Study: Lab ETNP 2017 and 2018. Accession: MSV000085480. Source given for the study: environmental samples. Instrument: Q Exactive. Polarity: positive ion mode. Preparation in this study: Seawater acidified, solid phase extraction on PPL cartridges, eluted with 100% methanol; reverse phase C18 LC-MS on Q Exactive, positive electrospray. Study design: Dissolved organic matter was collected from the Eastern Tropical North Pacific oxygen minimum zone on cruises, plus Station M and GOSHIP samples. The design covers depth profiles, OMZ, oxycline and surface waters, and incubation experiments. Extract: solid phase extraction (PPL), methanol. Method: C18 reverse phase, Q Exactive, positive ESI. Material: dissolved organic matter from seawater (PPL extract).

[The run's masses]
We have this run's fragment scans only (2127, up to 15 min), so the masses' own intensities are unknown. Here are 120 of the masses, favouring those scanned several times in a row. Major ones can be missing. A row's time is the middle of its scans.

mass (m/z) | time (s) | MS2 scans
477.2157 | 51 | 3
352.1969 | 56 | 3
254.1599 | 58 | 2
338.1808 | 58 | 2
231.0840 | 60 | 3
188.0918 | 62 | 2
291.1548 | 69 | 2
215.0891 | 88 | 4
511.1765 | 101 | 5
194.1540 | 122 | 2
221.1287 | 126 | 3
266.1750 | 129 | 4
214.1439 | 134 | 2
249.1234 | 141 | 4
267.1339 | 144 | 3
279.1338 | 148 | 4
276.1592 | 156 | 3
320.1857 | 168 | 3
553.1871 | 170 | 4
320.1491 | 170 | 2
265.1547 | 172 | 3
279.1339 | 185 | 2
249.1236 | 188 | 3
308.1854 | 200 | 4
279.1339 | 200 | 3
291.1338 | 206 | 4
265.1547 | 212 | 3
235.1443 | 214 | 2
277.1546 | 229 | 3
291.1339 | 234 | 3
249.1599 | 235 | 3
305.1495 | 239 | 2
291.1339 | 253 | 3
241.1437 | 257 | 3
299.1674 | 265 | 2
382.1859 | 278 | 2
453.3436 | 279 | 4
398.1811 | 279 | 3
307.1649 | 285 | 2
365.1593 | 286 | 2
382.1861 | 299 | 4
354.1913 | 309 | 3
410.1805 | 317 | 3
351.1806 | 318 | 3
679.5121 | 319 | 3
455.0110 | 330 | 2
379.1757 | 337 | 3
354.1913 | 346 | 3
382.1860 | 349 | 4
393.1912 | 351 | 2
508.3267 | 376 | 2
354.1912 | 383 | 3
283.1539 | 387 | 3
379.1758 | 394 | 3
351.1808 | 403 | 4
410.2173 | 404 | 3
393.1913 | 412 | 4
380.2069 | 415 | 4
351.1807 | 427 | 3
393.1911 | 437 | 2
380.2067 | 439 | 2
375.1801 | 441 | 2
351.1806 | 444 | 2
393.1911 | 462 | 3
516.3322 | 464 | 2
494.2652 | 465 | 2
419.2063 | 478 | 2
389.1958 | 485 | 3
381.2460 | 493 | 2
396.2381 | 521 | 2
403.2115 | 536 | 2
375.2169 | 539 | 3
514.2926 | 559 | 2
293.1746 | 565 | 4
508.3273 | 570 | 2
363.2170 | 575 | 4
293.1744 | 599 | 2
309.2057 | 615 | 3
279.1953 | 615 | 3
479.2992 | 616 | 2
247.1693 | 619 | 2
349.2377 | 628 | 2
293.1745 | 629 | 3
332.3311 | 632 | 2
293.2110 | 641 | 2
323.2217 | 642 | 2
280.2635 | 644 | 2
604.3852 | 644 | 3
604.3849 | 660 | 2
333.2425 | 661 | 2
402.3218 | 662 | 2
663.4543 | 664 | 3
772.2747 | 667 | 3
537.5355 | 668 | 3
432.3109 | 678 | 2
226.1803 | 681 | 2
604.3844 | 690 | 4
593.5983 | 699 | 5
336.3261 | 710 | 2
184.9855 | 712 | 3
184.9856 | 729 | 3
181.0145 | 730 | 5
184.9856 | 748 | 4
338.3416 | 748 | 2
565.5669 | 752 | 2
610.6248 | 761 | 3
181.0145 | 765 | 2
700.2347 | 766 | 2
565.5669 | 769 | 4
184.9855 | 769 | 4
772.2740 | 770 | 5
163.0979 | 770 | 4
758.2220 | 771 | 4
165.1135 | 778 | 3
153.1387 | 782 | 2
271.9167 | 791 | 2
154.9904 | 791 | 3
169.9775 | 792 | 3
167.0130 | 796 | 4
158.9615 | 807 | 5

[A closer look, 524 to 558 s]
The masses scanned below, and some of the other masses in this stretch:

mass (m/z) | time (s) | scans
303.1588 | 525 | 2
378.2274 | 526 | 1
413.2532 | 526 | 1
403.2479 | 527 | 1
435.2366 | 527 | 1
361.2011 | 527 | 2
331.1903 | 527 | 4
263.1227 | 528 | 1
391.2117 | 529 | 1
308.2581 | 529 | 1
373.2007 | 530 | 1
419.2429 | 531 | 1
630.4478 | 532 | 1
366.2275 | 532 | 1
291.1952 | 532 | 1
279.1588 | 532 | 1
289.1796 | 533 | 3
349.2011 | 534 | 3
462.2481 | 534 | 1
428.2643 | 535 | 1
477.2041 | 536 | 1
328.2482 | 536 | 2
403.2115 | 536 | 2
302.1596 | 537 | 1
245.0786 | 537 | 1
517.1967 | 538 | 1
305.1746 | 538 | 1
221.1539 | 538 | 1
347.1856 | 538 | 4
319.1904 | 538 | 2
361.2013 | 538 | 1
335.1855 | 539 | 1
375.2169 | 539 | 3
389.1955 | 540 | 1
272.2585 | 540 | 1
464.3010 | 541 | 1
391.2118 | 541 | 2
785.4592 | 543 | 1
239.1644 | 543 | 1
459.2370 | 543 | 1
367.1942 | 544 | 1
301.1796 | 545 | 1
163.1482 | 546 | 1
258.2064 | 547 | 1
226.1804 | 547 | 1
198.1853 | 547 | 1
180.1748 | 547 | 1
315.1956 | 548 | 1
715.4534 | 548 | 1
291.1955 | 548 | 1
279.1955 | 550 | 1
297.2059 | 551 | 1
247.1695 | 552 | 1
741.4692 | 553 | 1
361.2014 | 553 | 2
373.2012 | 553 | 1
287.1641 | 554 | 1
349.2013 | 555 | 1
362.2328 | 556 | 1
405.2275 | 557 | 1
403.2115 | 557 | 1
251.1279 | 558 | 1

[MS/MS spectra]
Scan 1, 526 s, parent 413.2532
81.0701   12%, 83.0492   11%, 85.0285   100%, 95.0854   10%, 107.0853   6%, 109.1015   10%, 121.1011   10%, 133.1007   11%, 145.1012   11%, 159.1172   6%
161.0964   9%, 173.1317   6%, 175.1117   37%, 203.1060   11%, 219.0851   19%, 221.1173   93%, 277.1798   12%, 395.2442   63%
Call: Likely formula C22H36O7 ([M+H]+, ion C22H37O7+).
Annotated peaks:
- 277.1798 = C17H25O3+ (loss of C5H12O4)
- 221.1173 = C13H17O3+ (loss of C9H20O4)
- 203.1060 = C13H15O2+
- 175.1117 = C12H15O+
- 173.1317 = C13H17+
- 161.0964 = C11H13O+
- 159.1172 = C12H15+
- 109.1015 = C8H13+
- 107.0853 = C8H11+
- 95.0854 = C7H11+
- 85.0285 = C4H5O2+
- 83.0492 = C5H7O+
- 81.0701 = C6H9+

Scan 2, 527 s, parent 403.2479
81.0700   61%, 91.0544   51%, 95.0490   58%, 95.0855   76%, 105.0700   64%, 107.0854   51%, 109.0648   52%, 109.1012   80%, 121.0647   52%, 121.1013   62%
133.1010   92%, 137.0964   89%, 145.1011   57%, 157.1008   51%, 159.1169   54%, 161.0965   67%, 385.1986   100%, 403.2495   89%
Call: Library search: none. No confident formula. By mass alone: 159.1169 C12H15+, 157.1008 C12H13+, 137.0964 C9H13O+, 121.0647 C8H9O+, 109.1012 C8H13+, 109.0648 C7H9O+, 107.0854 C8H11+, 105.0700 C8H9+, 95.0855 C7H11+, 95.0490 C6H7O+, 91.0544 C7H7+, 81.0700 C6H9+. Commonly read as 91.0544 (benzyl or tropylium), though other structures fit.

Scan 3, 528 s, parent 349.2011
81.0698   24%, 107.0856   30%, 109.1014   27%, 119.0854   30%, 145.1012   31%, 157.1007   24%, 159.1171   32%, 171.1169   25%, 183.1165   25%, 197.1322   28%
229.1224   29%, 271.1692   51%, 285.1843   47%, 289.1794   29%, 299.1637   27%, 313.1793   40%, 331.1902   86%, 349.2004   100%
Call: Composition C20H29O5+; not identified further.
Annotated peaks:
- 349.2004 = C20H29O5+ precursor
- 331.1902 = C20H27O4+ (loss of H2O)
- 313.1793 = C20H25O3+ (loss of 2 H2O)
- 299.1637 = C19H23O3+
- 289.1794 = C18H25O3+ (loss of C2H4O2)
- 285.1843 = C19H25O2+ (loss of CH2O2 + H2O)
- 271.1692 = C18H23O2+ (loss of C2H6O3)
- 229.1224 = C15H17O2+ (loss of C5H12O3)
- 197.1322 = C15H17+ (loss of C5H12O5)
- 183.1165 = C14H15+ (loss of C6H14O5)
- 171.1169 = C13H15+ (loss of C7H14O5)
- 159.1171 = C12H15+ (loss of C8H14O5)
- 157.1007 = C12H13+ (loss of C8H16O5)
- 119.0854 = C9H11+
- 109.1014 = C8H13+
- 107.0856 = C8H11+
- 81.0698 = C6H9+

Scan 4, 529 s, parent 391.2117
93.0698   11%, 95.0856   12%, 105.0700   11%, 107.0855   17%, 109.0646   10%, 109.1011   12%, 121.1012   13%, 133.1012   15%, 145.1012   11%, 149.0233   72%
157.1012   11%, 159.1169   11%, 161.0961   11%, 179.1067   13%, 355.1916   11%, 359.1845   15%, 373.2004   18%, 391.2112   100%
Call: Composition C22H31O6+; not identified further.
Annotated peaks:
- 391.2112 = C22H31O6+ precursor
- 373.2004 = C22H29O5+ (loss of H2O)
- 359.1845 = C21H27O5+ (loss of CH4O)
- 179.1067 = C11H15O2+
- 161.0961 = C11H13O+
- 159.1169 = C12H15+
- 157.1012 = C12H13+
- 149.0233 = C8H5O3+
- 109.1011 = C8H13+
- 109.0646 = C7H9O+
- 107.0855 = C8H11+
- 105.0700 = C8H9+
- 95.0856 = C7H11+
- 93.0698 = C7H9+

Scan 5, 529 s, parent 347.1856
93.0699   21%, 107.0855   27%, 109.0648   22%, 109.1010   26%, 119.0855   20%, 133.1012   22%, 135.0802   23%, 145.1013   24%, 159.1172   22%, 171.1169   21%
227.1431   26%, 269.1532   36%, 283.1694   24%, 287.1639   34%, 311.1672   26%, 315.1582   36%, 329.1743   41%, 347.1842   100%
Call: Composition C20H27O5+; not identified further.
Annotated peaks:
- 347.1842 = C20H27O5+ precursor
- 329.1743 = C20H25O4+ (loss of H2O)
- 315.1582 = C19H23O4+ (loss of CH4O)
- 287.1639 = C18H23O3+ (loss of C2H4O2)
- 283.1694 = C19H23O2+ (loss of CH2O2 + H2O)
- 269.1532 = C18H21O2+ (loss of C2H6O3)
- 227.1431 = C16H19O+ (loss of C4H8O4)
- 171.1169 = C13H15+ (loss of C7H12O5)
- 159.1172 = C12H15+ (loss of C8H12O5)
- 119.0855 = C9H11+
- 109.1010 = C8H13+
- 109.0648 = C7H9O+
- 107.0855 = C8H11+
- 93.0699 = C7H9+

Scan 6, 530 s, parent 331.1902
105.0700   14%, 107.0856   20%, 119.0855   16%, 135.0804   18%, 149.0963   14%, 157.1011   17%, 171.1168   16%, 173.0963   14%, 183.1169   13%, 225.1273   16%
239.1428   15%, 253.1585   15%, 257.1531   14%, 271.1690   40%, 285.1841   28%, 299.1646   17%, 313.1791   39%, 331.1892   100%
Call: Composition C20H27O4+; not identified further.
Annotated peaks:
- 331.1892 = C20H27O4+ precursor
- 313.1791 = C20H25O3+ (loss of H2O)
- 299.1646 = C19H23O3+ (loss of CH4O)
- 285.1841 = C19H25O2+ (loss of CH2O2)
- 271.1690 = C18H23O2+ (loss of C2H4O2)
- 257.1531 = C17H21O2+ (loss of C3H6O2)
- 253.1585 = C18H21O+ (loss of C2H6O3)
- 239.1428 = C17H19O+ (loss of C3H8O3)
- 225.1273 = C16H17O+ (loss of C4H10O3)
- 183.1169 = C14H15+ (loss of C6H12O4)
- 173.0963 = C12H13O+ (loss of C8H14O3)
- 171.1168 = C13H15+ (loss of C7H12O4)
- 157.1011 = C12H13+ (loss of C8H14O4)
- 149.0963 = C10H13O+ (loss of C10H14O3)
- 119.0855 = C9H11+
- 107.0856 = C8H11+
- 105.0700 = C8H9+

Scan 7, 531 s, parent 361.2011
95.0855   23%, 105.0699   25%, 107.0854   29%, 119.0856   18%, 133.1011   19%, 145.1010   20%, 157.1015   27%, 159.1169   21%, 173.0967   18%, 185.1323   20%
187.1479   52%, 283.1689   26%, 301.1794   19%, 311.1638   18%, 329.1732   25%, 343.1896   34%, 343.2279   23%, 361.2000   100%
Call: Composition C21H29O5+; not identified further.
Annotated peaks:
- 361.2000 = C21H29O5+ precursor
- 343.1896 = C21H27O4+ (loss of H2O)
- 311.1638 = C20H23O3+
- 301.1794 = C19H25O3+ (loss of C2H4O2)
- 283.1689 = C19H23O2+ (loss of C2H6O3)
- 187.1479 = C14H19+ (loss of C7H10O5)
- 185.1323 = C14H17+ (loss of C7H12O5)
- 173.0967 = C12H13O+ (loss of C9H16O4)
- 159.1169 = C12H15+
- 157.1015 = C12H13+
- 119.0856 = C9H11+
- 107.0854 = C8H11+
- 105.0699 = C8H9+
- 95.0855 = C7H11+

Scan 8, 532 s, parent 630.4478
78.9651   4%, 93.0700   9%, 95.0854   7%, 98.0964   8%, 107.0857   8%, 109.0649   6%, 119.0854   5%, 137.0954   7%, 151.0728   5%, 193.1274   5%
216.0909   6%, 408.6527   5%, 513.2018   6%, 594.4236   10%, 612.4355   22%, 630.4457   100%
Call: Tentatively CCC1C=CCCC2(CC3CCC4C(C(=O)OCCCCCCCCCCCCCC(=O)[O-])C5(CCCC(C)O5)NC(=[N+]34)N2)O1 or a related isomer (C36H59N3O6, [M+H]+).
Annotated peaks:
- 630.4457 = C36H60N3O6+ precursor
- 612.4355 = C36H58N3O5+ (loss of H2O)
- 137.0954 = C9H13O+
- 119.0854 = C9H11+
- 109.0649 = C7H9O+
- 107.0857 = C8H11+
- 98.0964 = C6H12N+
- 95.0854 = C7H11+
- 93.0700 = C7H9+

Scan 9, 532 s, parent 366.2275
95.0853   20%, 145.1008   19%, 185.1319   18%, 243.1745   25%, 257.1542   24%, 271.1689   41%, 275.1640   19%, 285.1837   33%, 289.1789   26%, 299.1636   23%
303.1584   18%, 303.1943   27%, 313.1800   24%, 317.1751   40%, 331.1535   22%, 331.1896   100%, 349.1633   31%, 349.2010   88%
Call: Likely formula C20H28O5 ([M+NH4]+, ion C20H32NO5+).
Annotated peaks:
- 349.2010 = C20H29O5+ (loss of NH3)
- 331.1896 = C20H27O4+ (loss of H2O + NH3)
- 317.1751 = C19H25O4+
- 313.1800 = C20H25O3+ (loss of 2 H2O + NH3)
- 303.1584 = C18H23O4+
- 299.1636 = C19H23O3+
- 289.1789 = C18H25O3+ (loss of C2H7NO2)
- 275.1640 = C17H23O3+ (loss of C3H9NO2)
- 271.1689 = C18H23O2+
- 257.1542 = C17H21O2+
- 243.1745 = C17H23O+ (loss of C3H9NO4)
- 185.1319 = C14H17+ (loss of C6H15NO5)
- 95.0853 = C7H11+

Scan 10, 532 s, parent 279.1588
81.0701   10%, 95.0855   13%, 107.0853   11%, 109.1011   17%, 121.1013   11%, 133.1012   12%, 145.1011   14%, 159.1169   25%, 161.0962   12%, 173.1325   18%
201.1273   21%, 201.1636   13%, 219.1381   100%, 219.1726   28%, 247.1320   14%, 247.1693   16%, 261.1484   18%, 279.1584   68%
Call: Composition C16H23O4+; not identified further.
Annotated peaks:
- 279.1584 = C16H23O4+ precursor
- 261.1484 = C16H21O3+ (loss of H2O)
- 247.1320 = C15H19O3+ (loss of CH4O)
- 219.1381 = C14H19O2+ (loss of C2H4O2)
- 201.1636 = C15H21+ (loss of CH2O4)
- 201.1273 = C14H17O+ (loss of C2H6O3)
- 173.1325 = C13H17+ (loss of C3H6O4)
- 161.0962 = C11H13O+ (loss of C5H10O3)
- 159.1169 = C12H15+ (loss of C4H8O4)
- 109.1011 = C8H13+ (loss of C8H10O4)
- 107.0853 = C8H11+ (loss of C8H12O4)
- 95.0855 = C7H11+ (loss of C9H12O4)
- 81.0701 = C6H9+ (loss of C10H14O4)

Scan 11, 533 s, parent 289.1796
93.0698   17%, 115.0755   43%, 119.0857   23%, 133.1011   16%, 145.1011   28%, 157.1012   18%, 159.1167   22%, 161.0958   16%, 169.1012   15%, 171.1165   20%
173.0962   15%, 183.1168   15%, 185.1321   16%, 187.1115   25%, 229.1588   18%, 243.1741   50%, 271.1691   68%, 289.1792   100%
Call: Composition C18H25O3+; not identified further.
Annotated peaks:
- 289.1792 = C18H25O3+ precursor
- 271.1691 = C18H23O2+ (loss of H2O)
- 243.1741 = C17H23O+ (loss of CH2O2)
- 229.1588 = C16H21O+ (loss of C2H4O2)
- 187.1115 = C13H15O+ (loss of C5H10O2)
- 185.1321 = C14H17+ (loss of C4H8O3)
- 183.1168 = C14H15+ (loss of C4H10O3)
- 173.0962 = C12H13O+ (loss of C6H12O2)
- 171.1165 = C13H15+ (loss of C5H10O3)
- 169.1012 = C13H13+ (loss of C5H12O3)
- 161.0958 = C11H13O+ (loss of C7H12O2)
- 159.1167 = C12H15+ (loss of C6H10O3)
- 157.1012 = C12H13+ (loss of C6H12O3)
- 119.0857 = C9H11+ (loss of C9H14O3)
- 115.0755 = C6H11O2+ (loss of C12H14O)
- 93.0698 = C7H9+ (loss of C11H16O3)

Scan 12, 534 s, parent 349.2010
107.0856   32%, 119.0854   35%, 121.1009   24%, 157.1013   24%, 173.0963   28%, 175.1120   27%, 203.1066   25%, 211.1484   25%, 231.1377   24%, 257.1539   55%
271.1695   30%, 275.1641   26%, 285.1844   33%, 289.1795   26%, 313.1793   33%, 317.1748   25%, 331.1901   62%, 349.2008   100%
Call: Composition C20H29O5+; not identified further.
Annotated peaks:
- 349.2008 = C20H29O5+ precursor
- 331.1901 = C20H27O4+ (loss of H2O)
- 317.1748 = C19H25O4+ (loss of CH4O)
- 313.1793 = C20H25O3+ (loss of 2 H2O)
- 289.1795 = C18H25O3+ (loss of C2H4O2)
- 285.1844 = C19H25O2+ (loss of CH2O2 + H2O)
- 275.1641 = C17H23O3+ (loss of C3H6O2)
- 271.1695 = C18H23O2+ (loss of C2H6O3)
- 257.1539 = C17H21O2+ (loss of C3H8O3)
- 231.1377 = C15H19O2+ (loss of C5H10O3)
- 211.1484 = C16H19+ (loss of C4H10O5)
- 203.1066 = C13H15O2+ (loss of C7H14O3)
- 175.1120 = C12H15O+ (loss of C8H14O4)
- 173.0963 = C12H13O+ (loss of C8H16O4)
- 157.1013 = C12H13+ (loss of C8H16O5)
- 119.0854 = C9H11+
- 107.0856 = C8H11+

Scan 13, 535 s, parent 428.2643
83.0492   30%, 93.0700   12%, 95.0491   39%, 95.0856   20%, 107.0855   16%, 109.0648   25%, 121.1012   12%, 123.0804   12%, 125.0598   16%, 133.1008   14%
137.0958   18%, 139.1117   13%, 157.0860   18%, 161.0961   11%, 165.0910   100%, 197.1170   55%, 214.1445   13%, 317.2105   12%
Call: Composition C22H38NO7+; not identified further.
Annotated peaks:
- 317.2105 = C20H29O3+
- 214.1445 = C11H20NO3+
- 197.1170 = C11H17O3+
- 165.0910 = C10H13O2+
- 161.0961 = C11H13O+
- 157.0860 = C8H13O3+
- 139.1117 = C9H15O+
- 137.0958 = C9H13O+
- 125.0598 = C7H9O2+
- 123.0804 = C8H11O+
- 109.0648 = C7H9O+
- 107.0855 = C8H11+
- 95.0856 = C7H11+
- 95.0491 = C6H7O+
- 93.0700 = C7H9+
- 83.0492 = C5H7O+

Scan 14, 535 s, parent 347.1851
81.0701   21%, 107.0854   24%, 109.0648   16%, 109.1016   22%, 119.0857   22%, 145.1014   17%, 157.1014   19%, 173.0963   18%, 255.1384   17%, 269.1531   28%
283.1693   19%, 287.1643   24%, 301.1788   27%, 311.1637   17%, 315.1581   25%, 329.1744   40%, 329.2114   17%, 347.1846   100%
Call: Composition C20H27O5+; not identified further.
Annotated peaks:
- 347.1846 = C20H27O5+ precursor
- 329.1744 = C20H25O4+ (loss of H2O)
- 315.1581 = C19H23O4+ (loss of CH4O)
- 311.1637 = C20H23O3+ (loss of 2 H2O)
- 301.1788 = C19H25O3+ (loss of CH2O2)
- 287.1643 = C18H23O3+ (loss of C2H4O2)
- 283.1693 = C19H23O2+ (loss of CH2O2 + H2O)
- 269.1531 = C18H21O2+ (loss of C2H6O3)
- 255.1384 = C17H19O2+ (loss of C3H8O3)
- 173.0963 = C12H13O+ (loss of C8H14O4)
- 157.1014 = C12H13+ (loss of C8H14O5)
- 119.0857 = C9H11+
- 109.1016 = C8H13+
- 109.0648 = C7H9O+
- 107.0854 = C8H11+
- 81.0701 = C6H9+

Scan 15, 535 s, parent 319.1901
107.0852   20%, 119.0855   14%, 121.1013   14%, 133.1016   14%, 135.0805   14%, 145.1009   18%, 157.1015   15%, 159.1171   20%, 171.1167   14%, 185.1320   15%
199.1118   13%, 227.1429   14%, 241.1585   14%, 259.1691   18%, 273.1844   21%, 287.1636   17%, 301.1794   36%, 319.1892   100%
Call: Composition C19H27O4+; not identified further.
Annotated peaks:
- 319.1892 = C19H27O4+ precursor
- 301.1794 = C19H25O3+ (loss of H2O)
- 287.1636 = C18H23O3+ (loss of CH4O)
- 273.1844 = C18H25O2+ (loss of CH2O2)
- 259.1691 = C17H23O2+ (loss of C2H4O2)
- 241.1585 = C17H21O+ (loss of C2H6O3)
- 227.1429 = C16H19O+ (loss of C3H8O3)
- 199.1118 = C14H15O+ (loss of C5H12O3)
- 185.1320 = C14H17+ (loss of C5H10O4)
- 171.1167 = C13H15+ (loss of C6H12O4)
- 159.1171 = C12H15+ (loss of C7H12O4)
- 157.1015 = C12H13+ (loss of C7H14O4)
- 119.0855 = C9H11+
- 107.0852 = C8H11+

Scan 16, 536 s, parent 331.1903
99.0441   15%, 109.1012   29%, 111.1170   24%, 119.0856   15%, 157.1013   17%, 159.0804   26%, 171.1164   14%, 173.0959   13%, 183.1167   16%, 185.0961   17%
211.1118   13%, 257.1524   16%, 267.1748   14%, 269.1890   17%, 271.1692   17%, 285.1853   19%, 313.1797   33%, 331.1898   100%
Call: Composition C20H27O4+; not identified further.
Annotated peaks:
- 331.1898 = C20H27O4+ precursor
- 313.1797 = C20H25O3+ (loss of H2O)
- 285.1853 = C19H25O2+ (loss of CH2O2)
- 271.1692 = C18H23O2+ (loss of C2H4O2)
- 269.1890 = C19H25O+ (loss of CH2O3)
- 267.1748 = C19H23O+ (loss of CH2O2 + H2O)
- 211.1118 = C15H15O+ (loss of C5H12O3)
- 185.0961 = C13H13O+ (loss of C7H14O3)
- 183.1167 = C14H15+ (loss of C6H12O4)
- 173.0959 = C12H13O+ (loss of C8H14O3)
- 171.1164 = C13H15+ (loss of C7H12O4)
- 159.0804 = C11H11O+ (loss of C9H16O3)
- 157.1013 = C12H13+ (loss of C8H14O4)
- 119.0856 = C9H11+
- 111.1170 = C8H15+
- 109.1012 = C8H13+
- 99.0441 = C5H7O2+

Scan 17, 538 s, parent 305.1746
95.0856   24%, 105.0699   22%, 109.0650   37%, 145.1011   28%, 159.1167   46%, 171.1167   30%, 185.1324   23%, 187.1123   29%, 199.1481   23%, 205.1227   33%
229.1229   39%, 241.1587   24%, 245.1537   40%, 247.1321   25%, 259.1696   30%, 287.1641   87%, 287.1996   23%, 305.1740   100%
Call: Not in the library, but it fragments like parthenolide (C=C1C(=O)OC2C1CCC(C)=CCCC1(C)OC21) offset by +56.0262 = +C3H4O. That gives C18H24O4 ([M+H]+). The link is tentative.
Annotated peaks:
- 305.1740 = C18H25O4+ precursor
- 287.1641 = C18H23O3+ (loss of H2O)
- 259.1696 = C17H23O2+ (loss of CH2O2)
- 247.1321 = C15H19O3+ (loss of C3H6O)
- 245.1537 = C16H21O2+ (loss of C2H4O2)
- 241.1587 = C17H21O+ (loss of CH2O2 + H2O)
- 229.1229 = C15H17O2+ (loss of C3H8O2)
- 187.1123 = C13H15O+ (loss of C5H10O3)
- 185.1324 = C14H17+ (loss of C4H8O4)
- 171.1167 = C13H15+ (loss of C5H10O4)
- 159.1167 = C12H15+ (loss of C6H10O4)
- 109.0650 = C7H9O+ (loss of C11H16O3)
- 105.0699 = C8H9+
- 95.0856 = C7H11+

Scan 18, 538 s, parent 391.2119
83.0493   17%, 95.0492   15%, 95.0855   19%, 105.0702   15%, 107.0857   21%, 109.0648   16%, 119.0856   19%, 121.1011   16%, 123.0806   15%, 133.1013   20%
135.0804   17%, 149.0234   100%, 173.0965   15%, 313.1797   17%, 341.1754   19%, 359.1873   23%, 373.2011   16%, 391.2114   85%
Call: Composition C22H31O6+; not identified further.
Annotated peaks:
- 391.2114 = C22H31O6+ precursor
- 373.2011 = C22H29O5+ (loss of H2O)
- 341.1754 = C21H25O4+
- 313.1797 = C20H25O3+ (loss of C2H6O3)
- 173.0965 = C12H13O+
- 149.0234 = C8H5O3+
- 123.0806 = C8H11O+
- 119.0856 = C9H11+
- 109.0648 = C7H9O+
- 107.0857 = C8H11+
- 105.0702 = C8H9+
- 95.0855 = C7H11+
- 95.0492 = C6H7O+
- 83.0493 = C5H7O+

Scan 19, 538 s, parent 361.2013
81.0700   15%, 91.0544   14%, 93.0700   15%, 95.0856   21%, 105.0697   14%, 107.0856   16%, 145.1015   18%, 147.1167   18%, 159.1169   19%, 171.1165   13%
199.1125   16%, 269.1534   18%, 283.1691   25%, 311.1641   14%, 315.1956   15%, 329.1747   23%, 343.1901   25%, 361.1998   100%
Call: Composition C21H29O5+; not identified further.
Annotated peaks:
- 361.1998 = C21H29O5+ precursor
- 343.1901 = C21H27O4+ (loss of H2O)
- 329.1747 = C20H25O4+ (loss of CH4O)
- 315.1956 = C20H27O3+ (loss of CH2O2)
- 311.1641 = C20H23O3+
- 283.1691 = C19H23O2+ (loss of C2H6O3)
- 269.1534 = C18H21O2+ (loss of C3H8O3)
- 199.1125 = C14H15O+ (loss of C7H14O4)
- 171.1165 = C13H15+ (loss of C8H14O5)
- 159.1169 = C12H15+
- 147.1167 = C11H15+
- 107.0856 = C8H11+
- 105.0697 = C8H9+
- 95.0856 = C7H11+
- 93.0700 = C7H9+
- 91.0544 = C7H7+
- 81.0700 = C6H9+

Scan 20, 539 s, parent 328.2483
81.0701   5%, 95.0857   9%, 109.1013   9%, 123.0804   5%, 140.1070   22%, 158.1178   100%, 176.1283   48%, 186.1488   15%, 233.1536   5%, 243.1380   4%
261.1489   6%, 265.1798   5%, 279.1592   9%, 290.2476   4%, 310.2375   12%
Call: C18H33NO4, [M+H]+: CC(C)CC1NC(=O)CCCCCCCC(C)OC(=O)CC1O or an isomer (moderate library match).
Annotated peaks:
- 310.2375 = C18H32NO3+ (loss of H2O)
- 176.1283 = C8H18NO3+ (loss of C10H16O)
- 158.1178 = C8H16NO2+ (loss of C10H18O2)
- 140.1070 = C8H14NO+ (loss of C10H20O3)
- 123.0804 = C8H11O+

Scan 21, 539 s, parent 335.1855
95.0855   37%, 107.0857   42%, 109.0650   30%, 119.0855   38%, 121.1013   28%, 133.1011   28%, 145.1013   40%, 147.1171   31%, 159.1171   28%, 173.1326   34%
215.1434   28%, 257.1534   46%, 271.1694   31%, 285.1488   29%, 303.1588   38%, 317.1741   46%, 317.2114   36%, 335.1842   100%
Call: Composition C19H27O5+; not identified further.
Annotated peaks:
- 335.1842 = C19H27O5+ precursor
- 317.1741 = C19H25O4+ (loss of H2O)
- 303.1588 = C18H23O4+ (loss of CH4O)
- 285.1488 = C18H21O3+
- 271.1694 = C18H23O2+ (loss of CH2O2 + H2O)
- 257.1534 = C17H21O2+ (loss of C2H6O3)
- 215.1434 = C15H19O+ (loss of C4H8O4)
- 173.1326 = C13H17+ (loss of C6H10O5)
- 159.1171 = C12H15+ (loss of C7H12O5)
- 147.1171 = C11H15+ (loss of C8H12O5)
- 119.0855 = C9H11+
- 109.0650 = C7H9O+
- 107.0857 = C8H11+
- 95.0855 = C7H11+

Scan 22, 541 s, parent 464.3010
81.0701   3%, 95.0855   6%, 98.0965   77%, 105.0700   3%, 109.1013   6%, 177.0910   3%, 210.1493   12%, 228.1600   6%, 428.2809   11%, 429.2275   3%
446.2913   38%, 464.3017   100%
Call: Composition C26H42NO6+; not identified further.
Annotated peaks:
- 464.3017 = C26H42NO6+ precursor
- 446.2913 = C26H40NO5+ (loss of H2O)
- 428.2809 = C26H38NO4+ (loss of 2 H2O)
- 228.1600 = C12H22NO3+
- 210.1493 = C12H20NO2+
- 177.0910 = C11H13O2+
- 109.1013 = C8H13+
- 105.0700 = C8H9+
- 98.0965 = C6H12N+
- 95.0855 = C7H11+
- 81.0701 = C6H9+

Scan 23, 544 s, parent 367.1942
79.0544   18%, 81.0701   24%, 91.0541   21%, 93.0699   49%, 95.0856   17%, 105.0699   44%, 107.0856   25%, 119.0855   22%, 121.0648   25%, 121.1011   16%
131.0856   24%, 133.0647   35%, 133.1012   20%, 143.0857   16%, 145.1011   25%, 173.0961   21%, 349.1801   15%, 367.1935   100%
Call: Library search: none. Tentative formulas, best first: C20H31O4S+, score 0.89. Top candidate: [M+H]+ of C20H30O4S. If C20H31O4S+: peaks explained: 173.0961 C12H13O+, 143.0857 C11H11+, 133.0647 C9H9O+, 131.0856 C10H11+, 121.0648 C8H9O+, 119.0855 C9H11+, 107.0856 C8H11+, 105.0699 C8H9+, 95.0856 C7H11+, 93.0699 C7H9+, 91.0541 C7H7+, 81.0701 C6H9+, 79.0544 C6H7+.

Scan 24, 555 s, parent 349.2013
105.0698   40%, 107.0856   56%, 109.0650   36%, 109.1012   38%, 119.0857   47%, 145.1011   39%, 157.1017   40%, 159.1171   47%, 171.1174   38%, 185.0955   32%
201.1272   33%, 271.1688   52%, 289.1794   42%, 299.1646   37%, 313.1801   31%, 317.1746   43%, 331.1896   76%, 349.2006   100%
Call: Likely formula C20H28O5 ([M+H]+, ion C20H29O5+).
Annotated peaks:
- 349.2006 = C20H29O5+ precursor
- 331.1896 = C20H27O4+ (loss of H2O)
- 317.1746 = C19H25O4+ (loss of CH4O)
- 313.1801 = C20H25O3+ (loss of 2 H2O)
- 299.1646 = C19H23O3+
- 289.1794 = C18H25O3+ (loss of C2H4O2)
- 271.1688 = C18H23O2+ (loss of C2H6O3)
- 201.1272 = C14H17O+ (loss of C6H12O4)
- 185.0955 = C13H13O+ (loss of C7H16O4)
- 171.1174 = C13H15+ (loss of C7H14O5)
- 159.1171 = C12H15+ (loss of C8H14O5)
- 157.1017 = C12H13+ (loss of C8H16O5)
- 119.0857 = C9H11+
- 109.1012 = C8H13+
- 109.0650 = C7H9O+
- 107.0856 = C8H11+
- 105.0698 = C8H9+

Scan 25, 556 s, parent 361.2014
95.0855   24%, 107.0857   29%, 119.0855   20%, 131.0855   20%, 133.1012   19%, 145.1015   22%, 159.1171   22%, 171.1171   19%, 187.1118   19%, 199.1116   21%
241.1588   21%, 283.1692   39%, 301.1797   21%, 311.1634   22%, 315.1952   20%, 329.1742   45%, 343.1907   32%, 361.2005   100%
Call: Composition C21H29O5+; not identified further.
Annotated peaks:
- 361.2005 = C21H29O5+ precursor
- 343.1907 = C21H27O4+ (loss of H2O)
- 329.1742 = C20H25O4+ (loss of CH4O)
- 315.1952 = C20H27O3+ (loss of CH2O2)
- 311.1634 = C20H23O3+
- 301.1797 = C19H25O3+ (loss of C2H4O2)
- 283.1692 = C19H23O2+ (loss of C2H6O3)
- 241.1588 = C17H21O+ (loss of C4H8O4)
- 199.1116 = C14H15O+ (loss of C7H14O4)
- 187.1118 = C13H15O+ (loss of C8H14O4)
- 171.1171 = C13H15+ (loss of C8H14O5)
- 159.1171 = C12H15+
- 131.0855 = C10H11+
- 119.0855 = C9H11+
- 107.0857 = C8H11+
- 95.0855 = C7H11+

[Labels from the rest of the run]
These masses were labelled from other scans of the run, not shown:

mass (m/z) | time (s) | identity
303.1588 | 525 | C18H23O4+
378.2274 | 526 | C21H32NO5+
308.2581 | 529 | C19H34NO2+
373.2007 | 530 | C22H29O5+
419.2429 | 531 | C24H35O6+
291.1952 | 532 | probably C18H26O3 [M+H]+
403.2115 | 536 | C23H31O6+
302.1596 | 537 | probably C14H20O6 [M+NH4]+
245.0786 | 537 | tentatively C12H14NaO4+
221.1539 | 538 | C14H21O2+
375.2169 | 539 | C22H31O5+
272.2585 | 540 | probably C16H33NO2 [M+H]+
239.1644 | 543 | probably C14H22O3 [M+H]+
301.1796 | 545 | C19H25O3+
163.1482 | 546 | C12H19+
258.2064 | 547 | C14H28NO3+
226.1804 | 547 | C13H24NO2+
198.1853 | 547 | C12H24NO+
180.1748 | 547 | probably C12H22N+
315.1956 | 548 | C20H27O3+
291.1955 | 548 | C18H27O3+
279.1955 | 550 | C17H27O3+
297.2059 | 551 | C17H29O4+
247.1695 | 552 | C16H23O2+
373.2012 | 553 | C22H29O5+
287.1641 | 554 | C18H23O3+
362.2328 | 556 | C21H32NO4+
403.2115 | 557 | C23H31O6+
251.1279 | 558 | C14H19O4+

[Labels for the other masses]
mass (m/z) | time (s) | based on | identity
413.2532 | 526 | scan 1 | probably C22H36O7 [M+H]+
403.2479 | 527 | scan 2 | unknown
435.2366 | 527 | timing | probably [M+Na]+ of the molecule that gives 413.2532 (C22H36O7)
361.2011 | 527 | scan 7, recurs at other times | C21H29O5+ (perhaps background, or a peak's tail)
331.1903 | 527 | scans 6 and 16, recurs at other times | C20H27O4+ (perhaps background, or a peak's tail)
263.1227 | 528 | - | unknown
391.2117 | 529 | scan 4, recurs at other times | C22H31O6+ (perhaps background, or a peak's tail)
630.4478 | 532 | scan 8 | tentatively CCC1C=CCCC2(CC3CCC4C(C(=O)OCCCCCCCCCCCCCC(=O)[O-])C5(CCCC(C)O5)NC(=[N+]34)N2)O1 or an isomer, C36H59N3O6 [M+H]+
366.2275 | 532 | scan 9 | probably C20H28O5 [M+NH4]+
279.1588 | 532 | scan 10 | C16H23O4+
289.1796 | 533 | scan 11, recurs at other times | C18H25O3+ (perhaps background, or a peak's tail)
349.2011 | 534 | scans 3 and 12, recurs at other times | C20H29O5+ (perhaps background, or a peak's tail)
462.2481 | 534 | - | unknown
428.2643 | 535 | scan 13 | C22H38NO7+
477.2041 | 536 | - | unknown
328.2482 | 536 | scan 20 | tentatively CC(C)CC1NC(=O)CCCCCCCC(C)OC(=O)CC1O or an isomer, C18H33NO4 [M+H]+
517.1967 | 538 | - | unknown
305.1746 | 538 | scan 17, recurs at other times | probably C18H24O4 [M+H]+ (perhaps background, or a peak's tail)
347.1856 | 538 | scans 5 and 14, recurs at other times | C20H27O5+ (perhaps background, or a peak's tail)
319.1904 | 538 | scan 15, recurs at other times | C19H27O4+ (perhaps background, or a peak's tail)
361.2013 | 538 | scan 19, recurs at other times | C21H29O5+ (perhaps background, or a peak's tail)
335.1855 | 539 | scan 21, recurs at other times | C19H27O5+ (perhaps background, or a peak's tail)
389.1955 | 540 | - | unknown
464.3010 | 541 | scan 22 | C26H42NO6+
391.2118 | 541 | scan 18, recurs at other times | C22H31O6+ (perhaps background, or a peak's tail)
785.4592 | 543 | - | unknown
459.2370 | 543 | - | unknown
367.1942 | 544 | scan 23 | unknown
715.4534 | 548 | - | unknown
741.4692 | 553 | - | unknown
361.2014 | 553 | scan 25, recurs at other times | C21H29O5+ (perhaps background, or a peak's tail)
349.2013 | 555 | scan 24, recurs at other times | probably C20H28O5 [M+H]+ (perhaps background, or a peak's tail)
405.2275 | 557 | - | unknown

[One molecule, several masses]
- At 526 s, 2 masses probably come from one molecule, C22H36O7: 413.2532 [M+H]+ and 435.2366 [M+Na]+.